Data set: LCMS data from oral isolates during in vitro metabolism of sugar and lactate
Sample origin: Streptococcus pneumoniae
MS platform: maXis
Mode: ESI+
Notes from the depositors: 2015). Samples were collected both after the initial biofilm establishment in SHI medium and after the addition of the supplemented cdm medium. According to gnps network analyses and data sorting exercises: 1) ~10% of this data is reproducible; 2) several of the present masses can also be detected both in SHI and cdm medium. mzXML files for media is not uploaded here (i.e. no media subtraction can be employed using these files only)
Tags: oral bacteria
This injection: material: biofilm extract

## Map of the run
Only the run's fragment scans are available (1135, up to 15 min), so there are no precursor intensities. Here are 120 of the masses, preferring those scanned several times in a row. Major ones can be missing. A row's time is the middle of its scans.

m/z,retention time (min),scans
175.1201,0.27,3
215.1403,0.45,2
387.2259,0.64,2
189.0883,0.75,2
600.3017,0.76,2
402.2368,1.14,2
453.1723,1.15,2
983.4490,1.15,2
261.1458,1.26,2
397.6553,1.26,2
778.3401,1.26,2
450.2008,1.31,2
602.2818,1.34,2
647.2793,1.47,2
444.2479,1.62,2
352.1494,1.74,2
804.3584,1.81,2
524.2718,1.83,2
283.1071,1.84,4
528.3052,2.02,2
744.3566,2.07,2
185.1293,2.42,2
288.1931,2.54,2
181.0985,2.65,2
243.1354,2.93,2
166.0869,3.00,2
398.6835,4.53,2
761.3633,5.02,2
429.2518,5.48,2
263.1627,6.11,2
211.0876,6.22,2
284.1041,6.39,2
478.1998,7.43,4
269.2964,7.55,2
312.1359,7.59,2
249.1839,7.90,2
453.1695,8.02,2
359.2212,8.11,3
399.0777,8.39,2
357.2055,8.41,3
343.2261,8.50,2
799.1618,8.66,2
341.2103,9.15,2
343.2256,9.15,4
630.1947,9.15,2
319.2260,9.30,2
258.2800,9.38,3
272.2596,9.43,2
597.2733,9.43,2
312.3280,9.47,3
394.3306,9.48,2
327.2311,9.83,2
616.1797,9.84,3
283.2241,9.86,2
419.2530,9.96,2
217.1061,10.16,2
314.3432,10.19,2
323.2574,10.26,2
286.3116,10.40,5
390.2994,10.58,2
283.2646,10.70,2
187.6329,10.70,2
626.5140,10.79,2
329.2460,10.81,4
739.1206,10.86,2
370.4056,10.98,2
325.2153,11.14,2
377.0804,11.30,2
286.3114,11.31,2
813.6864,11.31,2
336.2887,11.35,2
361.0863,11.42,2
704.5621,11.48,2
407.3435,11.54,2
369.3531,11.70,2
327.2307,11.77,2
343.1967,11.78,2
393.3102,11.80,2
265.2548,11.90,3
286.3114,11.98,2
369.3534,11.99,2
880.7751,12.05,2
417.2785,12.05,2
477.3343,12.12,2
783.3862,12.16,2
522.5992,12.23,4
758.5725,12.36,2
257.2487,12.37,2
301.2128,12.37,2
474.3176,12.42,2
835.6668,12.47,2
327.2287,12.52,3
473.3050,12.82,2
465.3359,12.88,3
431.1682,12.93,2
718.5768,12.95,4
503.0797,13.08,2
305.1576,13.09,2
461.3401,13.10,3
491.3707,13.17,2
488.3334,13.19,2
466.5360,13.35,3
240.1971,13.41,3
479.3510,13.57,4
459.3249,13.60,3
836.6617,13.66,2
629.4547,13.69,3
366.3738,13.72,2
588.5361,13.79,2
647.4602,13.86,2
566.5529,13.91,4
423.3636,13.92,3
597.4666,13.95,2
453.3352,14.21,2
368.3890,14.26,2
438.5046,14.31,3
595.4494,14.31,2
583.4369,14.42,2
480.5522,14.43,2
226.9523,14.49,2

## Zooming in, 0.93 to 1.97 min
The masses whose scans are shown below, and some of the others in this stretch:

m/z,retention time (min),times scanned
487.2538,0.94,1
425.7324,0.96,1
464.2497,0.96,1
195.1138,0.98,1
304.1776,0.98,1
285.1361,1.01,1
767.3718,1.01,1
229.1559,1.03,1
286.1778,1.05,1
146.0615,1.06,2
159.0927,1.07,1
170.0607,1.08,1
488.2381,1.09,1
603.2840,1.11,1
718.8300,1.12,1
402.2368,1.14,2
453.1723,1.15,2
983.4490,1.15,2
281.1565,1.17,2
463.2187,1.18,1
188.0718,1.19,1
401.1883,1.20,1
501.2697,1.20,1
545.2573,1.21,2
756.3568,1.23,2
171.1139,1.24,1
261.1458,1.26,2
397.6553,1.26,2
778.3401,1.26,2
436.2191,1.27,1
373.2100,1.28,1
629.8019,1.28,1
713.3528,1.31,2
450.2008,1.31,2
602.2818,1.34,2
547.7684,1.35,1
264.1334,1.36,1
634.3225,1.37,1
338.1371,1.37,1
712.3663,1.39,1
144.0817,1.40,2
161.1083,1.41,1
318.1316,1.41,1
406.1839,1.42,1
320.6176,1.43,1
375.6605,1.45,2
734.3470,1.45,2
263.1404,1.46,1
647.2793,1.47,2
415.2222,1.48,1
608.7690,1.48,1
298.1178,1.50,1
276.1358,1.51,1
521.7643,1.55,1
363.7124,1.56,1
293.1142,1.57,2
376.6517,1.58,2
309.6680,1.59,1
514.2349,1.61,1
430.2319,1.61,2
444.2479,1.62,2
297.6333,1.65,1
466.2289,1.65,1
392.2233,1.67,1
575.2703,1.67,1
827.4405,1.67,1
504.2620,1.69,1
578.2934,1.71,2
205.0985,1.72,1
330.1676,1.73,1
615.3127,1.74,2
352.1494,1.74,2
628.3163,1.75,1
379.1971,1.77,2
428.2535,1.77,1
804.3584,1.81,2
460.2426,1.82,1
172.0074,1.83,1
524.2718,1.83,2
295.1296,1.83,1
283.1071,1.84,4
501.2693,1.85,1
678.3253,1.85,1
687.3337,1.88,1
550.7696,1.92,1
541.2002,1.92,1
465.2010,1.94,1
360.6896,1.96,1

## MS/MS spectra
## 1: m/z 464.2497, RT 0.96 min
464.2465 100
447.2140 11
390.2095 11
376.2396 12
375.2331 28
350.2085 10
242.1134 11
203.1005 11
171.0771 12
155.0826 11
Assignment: Likely formula C20H35N5O6 ([M+Na]+, ion C20H35N5NaO6+). This ion alone may not settle the call.
Peaks: 464.2465 precursor | 350.2085 C18H28N3O4+

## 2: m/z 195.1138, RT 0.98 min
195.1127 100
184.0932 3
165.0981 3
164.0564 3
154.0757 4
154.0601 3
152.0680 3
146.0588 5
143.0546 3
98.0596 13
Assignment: Ion formula probably C10H15N2O2+. This scan alone may not settle the call.

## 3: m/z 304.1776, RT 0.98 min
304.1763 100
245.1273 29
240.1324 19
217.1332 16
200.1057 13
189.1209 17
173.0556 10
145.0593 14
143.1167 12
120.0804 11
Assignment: Tentatively N=C(N)NCCCC1NC(=O)C(Cc2ccccc2)NC1=O or a related isomer (C15H21N5O2, [M+H]+).
Peaks: 304.1763 precursor | 245.1273 C14H17N2O2+ | 217.1332 C13H17N2O+ | 200.1057 C13H14NO+ | 143.1167 C7H15N2O+ | 120.0804 C8H10N+

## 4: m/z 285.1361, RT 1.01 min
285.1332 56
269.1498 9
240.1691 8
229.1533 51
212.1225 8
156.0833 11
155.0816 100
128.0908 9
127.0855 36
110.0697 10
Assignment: Composition C15H17N4O2+; not identified further. Likely class: Carboxylic acids and derivatives. This scan alone may not settle the call.
Possible structures (probability): CYCLO(-HIS-PHE), O=C1NC(Cc2cnc[nH]2)C(=O)NC1Cc1ccccc1 as [M+H]+: 40% | Phe-his, NC(Cc1ccccc1)C(=O)NC(Cc1cnc[nH]1)C(=O)O as [M+H-H2O]+: 12% | none of these: 48%
Peaks: 285.1332 precursor | 155.0816 C7H11N2O2+ | 127.0855 C6H11N2O+ | 110.0697 C5H8N3+

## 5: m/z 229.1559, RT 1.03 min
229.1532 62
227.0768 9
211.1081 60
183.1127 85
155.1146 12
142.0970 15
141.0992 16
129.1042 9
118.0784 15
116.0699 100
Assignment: Ion formula probably C11H21N2O3+. The call may need more than this one scan.
Peaks: 229.1532 precursor | 183.1127 C9H15N2O2+ | 116.0699 C5H10NO2+

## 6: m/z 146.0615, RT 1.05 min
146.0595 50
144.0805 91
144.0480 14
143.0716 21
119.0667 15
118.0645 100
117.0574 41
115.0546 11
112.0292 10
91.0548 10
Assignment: Composition C9H8NO+; not identified further.
Peaks: 146.0595 precursor | 118.0645 C8H8N+ | 91.0548 C7H7+

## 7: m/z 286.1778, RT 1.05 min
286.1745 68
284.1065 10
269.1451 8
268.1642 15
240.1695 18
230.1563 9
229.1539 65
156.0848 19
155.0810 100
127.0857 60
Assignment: Likely formula C13H23N3O4 ([M+H]+, ion C13H24N3O4+).
Possible structures for C13H23N3O4 [M+H]+ (probability): Gly-Pro-Ile, CCC(C)C(NC(=O)C1CCCN1C(=O)CN)C(=O)O: 18% | Gly-Pro-Leu, CC(C)CC(NC(=O)C1CCCN1C(=O)CN)C(=O)O: 18% | none of these: 64%
Peaks: 286.1745 precursor | 268.1642 C13H22N3O3+ | 240.1695 C12H22N3O2+ | 229.1539 C11H21N2O3+ | 155.0810 C7H11N2O2+ | 127.0857 C6H11N2O+

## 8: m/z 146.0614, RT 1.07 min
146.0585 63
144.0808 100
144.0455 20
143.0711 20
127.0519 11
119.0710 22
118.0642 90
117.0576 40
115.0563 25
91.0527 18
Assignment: Composition C9H8NO+; not identified further.

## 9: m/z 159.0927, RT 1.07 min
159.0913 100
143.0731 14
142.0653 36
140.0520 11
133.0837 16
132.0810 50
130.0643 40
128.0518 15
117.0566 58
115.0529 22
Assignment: Likely formula C10H10N2 ([M+H]+, ion C10H11N2+). Likely class: Indoles and derivatives.
Possible structures for C10H10N2 [M+H]+ (probability): 1,2,3,4-tetrahydropyrrolo[2,3-b]indole, c1ccc2c3c([nH]c2c1)NCC3: 39% | 3-(aziridin-2-yl)-1H-indole, c1ccc2c(C3CN3)c[nH]c2c1: 10% | 2-(1H-indol-3-yl)ethanimine, N=CCc1c[nH]c2ccccc12: 6% | none of these: 45%
Peaks: 159.0913 precursor | 142.0653 C10H8N+ | 132.0810 C9H10N+ | 130.0643 C9H8N+ | 115.0529 C9H7+

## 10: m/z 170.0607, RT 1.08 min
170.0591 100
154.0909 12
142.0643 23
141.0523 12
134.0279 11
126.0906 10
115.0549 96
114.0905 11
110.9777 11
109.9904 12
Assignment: Likely formula C11H7NO ([M+H]+, ion C11H8NO+).
Peaks: 170.0591 precursor | 142.0643 C10H8N+ | 115.0549 C9H7+

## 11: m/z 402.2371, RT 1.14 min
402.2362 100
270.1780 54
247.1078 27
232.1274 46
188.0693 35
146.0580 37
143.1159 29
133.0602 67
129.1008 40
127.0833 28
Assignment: Tentative formulas, best first: C20H33N3NaO4+ 0.09.

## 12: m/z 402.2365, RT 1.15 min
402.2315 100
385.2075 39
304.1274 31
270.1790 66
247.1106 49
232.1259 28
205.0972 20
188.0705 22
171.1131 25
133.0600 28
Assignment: Ion formula probably C17H32N5O6+. The call may need more than this one scan.
Peaks: 402.2315 precursor | 385.2075 C17H29N4O6+ | 304.1274 C10H18N5O6+ | 232.1259 C9H18N3O4+ | 205.0972 C11H13N2O2+ | 188.0705 C11H10NO2+ | 171.1131 C8H15N2O2+ | 133.0600 C4H9N2O3+

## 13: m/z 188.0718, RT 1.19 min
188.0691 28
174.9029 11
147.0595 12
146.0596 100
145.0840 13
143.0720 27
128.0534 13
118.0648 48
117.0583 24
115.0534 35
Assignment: Composition C11H10NO2+; not identified further.
Peaks: 188.0691 precursor | 146.0596 C9H8NO+ | 118.0648 C8H8N+ | 115.0534 C9H7+

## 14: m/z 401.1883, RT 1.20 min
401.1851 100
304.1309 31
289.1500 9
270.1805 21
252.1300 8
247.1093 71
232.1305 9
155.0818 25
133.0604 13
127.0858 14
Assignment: Ion formula probably C17H29N4O5S+.
Peaks: 401.1851 precursor | 270.1805 C13H24N3O3+ | 155.0818 C7H11N2O2+ | 133.0604 C4H9N2O3+ | 127.0858 C6H11N2O+

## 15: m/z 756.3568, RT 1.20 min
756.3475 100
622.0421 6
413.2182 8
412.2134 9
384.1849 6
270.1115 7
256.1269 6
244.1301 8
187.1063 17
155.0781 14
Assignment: Unassigned.

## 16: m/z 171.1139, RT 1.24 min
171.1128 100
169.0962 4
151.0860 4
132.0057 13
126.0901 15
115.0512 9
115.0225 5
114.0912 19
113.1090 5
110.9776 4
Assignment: Likely formula C8H14N2O2 ([M+H]+, ion C8H15N2O2+).

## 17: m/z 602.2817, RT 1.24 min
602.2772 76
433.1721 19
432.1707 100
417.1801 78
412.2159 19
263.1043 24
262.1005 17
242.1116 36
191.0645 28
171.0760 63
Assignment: Likely formula C24H39N7O11 ([M+H]+, ion C24H40N7O11+). This scan alone may not settle the call.
Peaks: 602.2772 precursor | 417.1801 C13H29N4O11+ | 171.0760 C7H11N2O3+

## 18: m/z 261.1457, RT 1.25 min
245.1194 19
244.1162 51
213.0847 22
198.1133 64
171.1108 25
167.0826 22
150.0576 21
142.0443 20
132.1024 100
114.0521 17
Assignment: Likely formula C11H20N2O5 ([M+H]+, ion C11H21N2O5+). Likely class: Carboxylic acids and derivatives.
Possible structures for C11H20N2O5 [M+H]+ (probability): 2-[[(4S)-4-amino-4-carboxybutanoyl]amino]hexanoic acid, CCCCC(NC(=O)CCC(N)C(=O)O)C(=O)O: 19% | gamma-Glu-Ile, CCC(C)C(NC(=O)CCC(N)C(=O)O)C(=O)O: 17% | gamma-Glutamylleucine, CC(C)CC(NC(=O)CCC(N)C(=O)O)C(=O)O: 8% | Glu-Leu, CC(C)CC(NC(=O)C(N)CCC(=O)O)C(=O)O: 3% | none of these: 53%
Peaks: 244.1162 C11H18NO5+ | 213.0847 C9H13N2O4+ | 198.1133 C10H16NO3+ | 171.1108 C8H15N2O2+ | 167.0826 C8H11N2O2+ | 132.1024 C6H14NO2+

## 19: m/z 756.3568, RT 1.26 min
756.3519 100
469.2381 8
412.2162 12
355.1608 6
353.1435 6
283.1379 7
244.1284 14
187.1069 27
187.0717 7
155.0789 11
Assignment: Ion formula probably C31H50N9O13+.
Peaks: 756.3519 precursor | 187.1069 C8H15N2O3+

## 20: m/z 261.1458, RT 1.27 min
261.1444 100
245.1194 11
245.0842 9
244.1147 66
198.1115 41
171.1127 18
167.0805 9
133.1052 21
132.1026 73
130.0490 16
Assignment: Ion formula probably C11H21N2O5+. Likely class: Carboxylic acids and derivatives.
Possible structures for C11H20N2O5 [M+H]+ (probability): 2-[[(4S)-4-amino-4-carboxybutanoyl]amino]hexanoic acid, CCCCC(NC(=O)CCC(N)C(=O)O)C(=O)O: 20% | gamma-Glutamylleucine, CC(C)CC(NC(=O)CCC(N)C(=O)O)C(=O)O: 18% | gamma-Glu-Ile, CCC(C)C(NC(=O)CCC(N)C(=O)O)C(=O)O: 10% | none of these: 52%
Peaks: 261.1444 precursor | 244.1147 C11H18NO5+ | 198.1115 C10H16NO3+ | 171.1127 C8H15N2O2+ | 167.0805 C8H11N2O2+ | 132.1026 C6H14NO2+ | 130.0490 C5H8NO3+

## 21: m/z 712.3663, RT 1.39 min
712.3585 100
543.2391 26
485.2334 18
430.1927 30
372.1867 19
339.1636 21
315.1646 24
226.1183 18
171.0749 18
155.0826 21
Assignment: Not annotated.

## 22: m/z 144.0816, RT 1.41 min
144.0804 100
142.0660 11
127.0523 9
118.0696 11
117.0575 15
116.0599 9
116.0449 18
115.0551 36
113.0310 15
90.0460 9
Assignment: Composition C10H10N+; not identified further.

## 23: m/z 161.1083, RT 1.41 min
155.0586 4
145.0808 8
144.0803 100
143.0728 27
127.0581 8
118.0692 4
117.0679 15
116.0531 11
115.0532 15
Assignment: Likely Tryptamine, NCCc1c[nH]c2ccccc12 (C10H12N2, [M+H]+). Likely class: Indoles and derivatives.
Possible structures for C10H12N2 [M+H]+ (probability): Tryptamine, NCCc1c[nH]c2ccccc12: 81% | none of these: 19%
Peaks: 144.0803 C10H10N+ | 117.0679 C9H9+ | 115.0532 C9H7+

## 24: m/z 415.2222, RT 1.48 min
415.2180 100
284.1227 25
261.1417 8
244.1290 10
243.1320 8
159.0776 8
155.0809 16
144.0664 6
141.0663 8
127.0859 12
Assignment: Tentative formulas, best first: C21H32N2NaO5+ 0.13.

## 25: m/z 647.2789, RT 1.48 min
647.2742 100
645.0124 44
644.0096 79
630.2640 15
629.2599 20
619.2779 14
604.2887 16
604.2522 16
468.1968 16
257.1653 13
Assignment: Neutral losses: H2O to 629.2599, CO to 619.2779.

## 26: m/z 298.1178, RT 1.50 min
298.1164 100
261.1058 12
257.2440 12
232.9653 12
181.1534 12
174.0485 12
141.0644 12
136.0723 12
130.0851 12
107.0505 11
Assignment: Composition C14H17N3NaO3+; not identified further. This ion alone may not settle the call.

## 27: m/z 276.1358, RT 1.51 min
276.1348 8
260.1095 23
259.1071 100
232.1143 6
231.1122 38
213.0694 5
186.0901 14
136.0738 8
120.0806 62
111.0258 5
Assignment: Tentatively Cyclo(S-Phe-S-Gln), NC(=O)CCC1NC(=O)C(Cc2ccccc2)NC1=O or a related isomer (C14H17N3O3, [M+H]+). Likely class: Carboxylic acids and derivatives.
Peaks: 276.1348 precursor | 259.1071 C14H15N2O3+ | 231.1122 C13H15N2O2+ | 186.0901 C12H12NO+ | 136.0738 C8H10NO+ | 120.0806 C8H10N+

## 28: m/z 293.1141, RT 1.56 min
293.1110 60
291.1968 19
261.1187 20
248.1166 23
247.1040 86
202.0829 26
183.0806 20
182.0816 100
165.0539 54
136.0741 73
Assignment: Ion formula probably C14H17N2O5+. Likely class: Carboxylic acids and derivatives.
Possible structures for C14H18N2O6 [M+H-H2O]+ (probability): Glutamyltyrosine, NC(CCC(=O)NC(Cc1ccc(O)cc1)C(=O)O)C(=O)O: 12% | alpha-Glutamyl-Tyrosine, NC(CCC(=O)O)C(=O)NC(Cc1ccc(O)cc1)C(=O)O: 4% | none of these: 84%
Peaks: 293.1110 precursor | 183.0806 C13H11O+ | 182.0816 C9H12NO3+ | 165.0539 C9H9O3+ | 136.0741 C8H10NO+

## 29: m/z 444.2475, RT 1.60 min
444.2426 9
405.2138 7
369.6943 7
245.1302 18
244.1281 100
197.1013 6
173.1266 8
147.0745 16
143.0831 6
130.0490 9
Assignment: Likely formula C19H33N5O7 ([M+H]+, ion C19H34N5O7+). This scan alone may not settle the call.
Possible structures for C19H33N5O7 [M+H]+ (probability): CCC(C)C(NC(=O)C(N)CO)C(=O)N1CCCC1C(=O)NC(CCC(N)=O)C(=O)O (in silico): 11% | CC(C)CC(NC(=O)C(N)CO)C(=O)N1CCCC1C(=O)NC(CCC(N)=O)C(=O)O (in silico): 6% | none of these: 83%
Peaks: 444.2426 precursor | 244.1281 C10H18N3O4+ | 130.0490 C5H8NO3+

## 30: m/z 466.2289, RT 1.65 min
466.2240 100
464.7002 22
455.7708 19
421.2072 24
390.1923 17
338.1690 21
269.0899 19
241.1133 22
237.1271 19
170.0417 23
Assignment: Comes out with scan 29, and the two masses fit one molecule, C19H33N5O7, as [M+H]+ there and [M+Na]+ here. That would make the ion C19H33N5NaO7+.
Peaks: 421.2072 C18H30N4NaO6+ | 269.0899 C10H13N4O5+

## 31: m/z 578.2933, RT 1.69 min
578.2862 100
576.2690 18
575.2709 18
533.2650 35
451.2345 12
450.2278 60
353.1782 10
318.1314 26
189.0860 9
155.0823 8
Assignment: Neutral losses: CH3NO to 533.2650.

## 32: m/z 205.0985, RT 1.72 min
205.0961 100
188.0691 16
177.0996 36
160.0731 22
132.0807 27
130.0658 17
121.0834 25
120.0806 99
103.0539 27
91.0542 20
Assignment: Likely formula C11H12N2O2 ([M+H]+, ion C11H13N2O2+).
Peaks: 205.0961 precursor | 188.0691 C11H10NO2+ | 132.0807 C9H10N+ | 130.0658 C9H8N+ | 120.0806 C8H10N+ | 103.0539 C8H7+ | 91.0542 C7H7+

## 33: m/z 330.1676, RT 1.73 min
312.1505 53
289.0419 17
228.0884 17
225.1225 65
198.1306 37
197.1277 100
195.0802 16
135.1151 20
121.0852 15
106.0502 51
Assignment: Ion formula probably C14H24N3O6+.

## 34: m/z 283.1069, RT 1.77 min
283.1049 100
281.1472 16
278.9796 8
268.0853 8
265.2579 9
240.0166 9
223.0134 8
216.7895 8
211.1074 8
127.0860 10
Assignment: Composition C14H16N2NaO3+; not identified further. This ion alone may not settle the call.

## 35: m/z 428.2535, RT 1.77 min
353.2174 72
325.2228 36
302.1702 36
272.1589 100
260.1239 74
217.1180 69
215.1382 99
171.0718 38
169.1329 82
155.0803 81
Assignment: Ion formula probably C19H34N5O6+.
Possible structures for C19H33N5O6 [M+H]+ (probability): CC(C)C(N)C(=O)N1CCCC1C(=O)NCC(=O)NC(C(=O)NCC(=O)O)C(C)C: 45% | none of these: 55%
Peaks: 353.2174 C17H29N4O4+ | 325.2228 C16H29N4O3+ | 302.1702 C13H24N3O5+ | 260.1239 C10H18N3O5+ | 217.1180 C9H17N2O4+ | 215.1382 C10H19N2O3+ | 169.1329 C9H17N2O+ | 155.0803 C7H11N2O2+

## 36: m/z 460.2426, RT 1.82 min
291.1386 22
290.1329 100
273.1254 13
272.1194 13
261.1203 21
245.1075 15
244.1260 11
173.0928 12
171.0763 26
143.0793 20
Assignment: No annotation.

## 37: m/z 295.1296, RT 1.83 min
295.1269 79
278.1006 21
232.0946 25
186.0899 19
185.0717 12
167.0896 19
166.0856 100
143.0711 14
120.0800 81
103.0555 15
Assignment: Tentatively Glutamylphenylalanine, NC(CCC(=O)NC(Cc1ccccc1)C(=O)O)C(=O)O (C14H18N2O5, [M+H]+). Likely class: Carboxylic acids and derivatives.
Possible structures for C14H18N2O5 [M+H]+ (probability): Glutamylphenylalanine, NC(CCC(=O)NC(Cc1ccccc1)C(=O)O)C(=O)O: 62% | none of these: 38%
Peaks: 295.1269 precursor | 278.1006 C14H16NO5+ | 232.0946 C13H14NO3+ | 186.0899 C12H12NO+ | 185.0717 C11H9N2O+ | 166.0856 C9H12NO2+ | 143.0711 C7H11O3+ | 120.0800 C8H10N+ | 103.0555 C8H7+

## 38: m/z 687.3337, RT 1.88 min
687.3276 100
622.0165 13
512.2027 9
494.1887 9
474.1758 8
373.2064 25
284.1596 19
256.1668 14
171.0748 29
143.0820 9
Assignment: No confident match or formula.

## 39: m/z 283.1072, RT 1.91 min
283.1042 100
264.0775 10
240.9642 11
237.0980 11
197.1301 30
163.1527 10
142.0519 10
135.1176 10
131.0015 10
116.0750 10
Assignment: Composition C14H16N2NaO3+; not identified further. This ion alone may not settle the call.

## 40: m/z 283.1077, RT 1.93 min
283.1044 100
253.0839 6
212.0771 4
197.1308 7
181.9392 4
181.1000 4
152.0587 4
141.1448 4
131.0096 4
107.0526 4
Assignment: Composition C14H16N2NaO3+; not identified further. This ion alone may not settle the call.

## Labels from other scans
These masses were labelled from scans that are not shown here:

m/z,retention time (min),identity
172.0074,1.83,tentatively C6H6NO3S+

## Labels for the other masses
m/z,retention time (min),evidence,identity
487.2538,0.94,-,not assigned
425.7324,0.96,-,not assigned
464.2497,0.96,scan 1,probably C20H35N5O6 [M+Na]+
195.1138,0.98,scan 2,tentatively C10H15N2O2+
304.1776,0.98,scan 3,"tentatively N=C(N)NCCCC1NC(=O)C(Cc2ccccc2)NC1=O or an isomer, C15H21N5O2 [M+H]+"
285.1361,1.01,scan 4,probably C15H17N4O2+
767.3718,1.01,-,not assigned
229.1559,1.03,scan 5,tentatively C11H21N2O3+
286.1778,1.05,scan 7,probably C13H23N3O4 [M+H]+
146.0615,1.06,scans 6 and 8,C9H8NO+
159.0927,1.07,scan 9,probably C10H10N2 [M+H]+
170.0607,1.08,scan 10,probably C11H7NO [M+H]+
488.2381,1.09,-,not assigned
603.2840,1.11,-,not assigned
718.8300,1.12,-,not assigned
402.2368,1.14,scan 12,tentatively C17H32N5O6+
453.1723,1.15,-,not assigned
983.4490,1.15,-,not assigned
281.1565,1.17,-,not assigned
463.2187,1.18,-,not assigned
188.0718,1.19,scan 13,C11H10NO2+
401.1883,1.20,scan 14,tentatively C17H29N4O5S+
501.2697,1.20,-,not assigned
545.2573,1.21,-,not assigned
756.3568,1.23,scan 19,tentatively C31H50N9O13+
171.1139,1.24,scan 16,probably C8H14N2O2 [M+H]+
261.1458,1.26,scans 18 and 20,probably C11H20N2O5 [M+H]+
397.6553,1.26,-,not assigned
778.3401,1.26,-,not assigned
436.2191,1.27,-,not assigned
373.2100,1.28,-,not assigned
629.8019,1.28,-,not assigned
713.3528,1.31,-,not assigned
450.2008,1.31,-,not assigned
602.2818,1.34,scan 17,probably C24H39N7O11 [M+H]+
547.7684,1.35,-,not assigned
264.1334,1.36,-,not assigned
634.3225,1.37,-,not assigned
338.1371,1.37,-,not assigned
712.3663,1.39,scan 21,not assigned
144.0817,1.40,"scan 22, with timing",probably [M+H-NH3]+ of the molecule that gives 161.1083 (likely Tryptamine)
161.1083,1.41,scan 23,"likely Tryptamine, C10H12N2 [M+H]+"
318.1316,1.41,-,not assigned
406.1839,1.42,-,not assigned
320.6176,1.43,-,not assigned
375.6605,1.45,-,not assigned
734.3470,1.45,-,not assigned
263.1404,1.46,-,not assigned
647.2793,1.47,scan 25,not assigned
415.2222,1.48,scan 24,not assigned
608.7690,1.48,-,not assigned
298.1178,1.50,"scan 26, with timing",probably [M+Na]+ of the molecule that gives 276.1358 (tentatively Cyclo(S-Phe-S-Gln) or an isomer)
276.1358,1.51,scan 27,"tentatively Cyclo(S-Phe-S-Gln) or an isomer, C14H17N3O3 [M+H]+"
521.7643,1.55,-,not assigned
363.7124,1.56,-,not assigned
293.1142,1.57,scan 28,tentatively C14H17N2O5+
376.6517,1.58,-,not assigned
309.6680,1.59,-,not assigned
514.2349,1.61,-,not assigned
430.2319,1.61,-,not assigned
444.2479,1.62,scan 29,probably C19H33N5O7 [M+H]+
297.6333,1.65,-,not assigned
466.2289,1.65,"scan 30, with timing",probably [M+Na]+ of the molecule that gives 444.2479 (C19H33N5O7)
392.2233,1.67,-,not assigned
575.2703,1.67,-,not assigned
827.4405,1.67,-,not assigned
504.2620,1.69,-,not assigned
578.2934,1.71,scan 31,not assigned
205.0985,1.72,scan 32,probably C11H12N2O2 [M+H]+
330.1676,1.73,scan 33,tentatively C14H24N3O6+
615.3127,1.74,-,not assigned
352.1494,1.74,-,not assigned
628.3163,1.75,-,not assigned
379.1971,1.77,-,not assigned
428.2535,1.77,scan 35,tentatively C19H34N5O6+
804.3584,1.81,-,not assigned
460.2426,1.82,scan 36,not assigned
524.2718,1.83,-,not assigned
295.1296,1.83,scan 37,"tentatively Glutamylphenylalanine, C14H18N2O5 [M+H]+"
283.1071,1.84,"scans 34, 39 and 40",probably C14H16N2NaO3+
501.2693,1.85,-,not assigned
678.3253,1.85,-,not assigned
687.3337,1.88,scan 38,not assigned
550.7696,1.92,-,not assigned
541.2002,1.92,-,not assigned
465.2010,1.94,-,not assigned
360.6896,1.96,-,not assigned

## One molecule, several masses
- At 1.41 min, 2 masses probably come from one molecule, likely Tryptamine (C10H12N2): 161.1083 [M+H]+ and 144.0817 [M+H-NH3]+.
- At 1.51 min, 2 masses probably come from one molecule, tentatively Cyclo(S-Phe-S-Gln) or an isomer (C14H17N3O3): 276.1358 [M+H]+ and 298.1178 [M+Na]+.
- At 1.62 min, 2 masses probably come from one molecule, C19H33N5O7: 444.2479 [M+H]+ and 466.2289 [M+Na]+.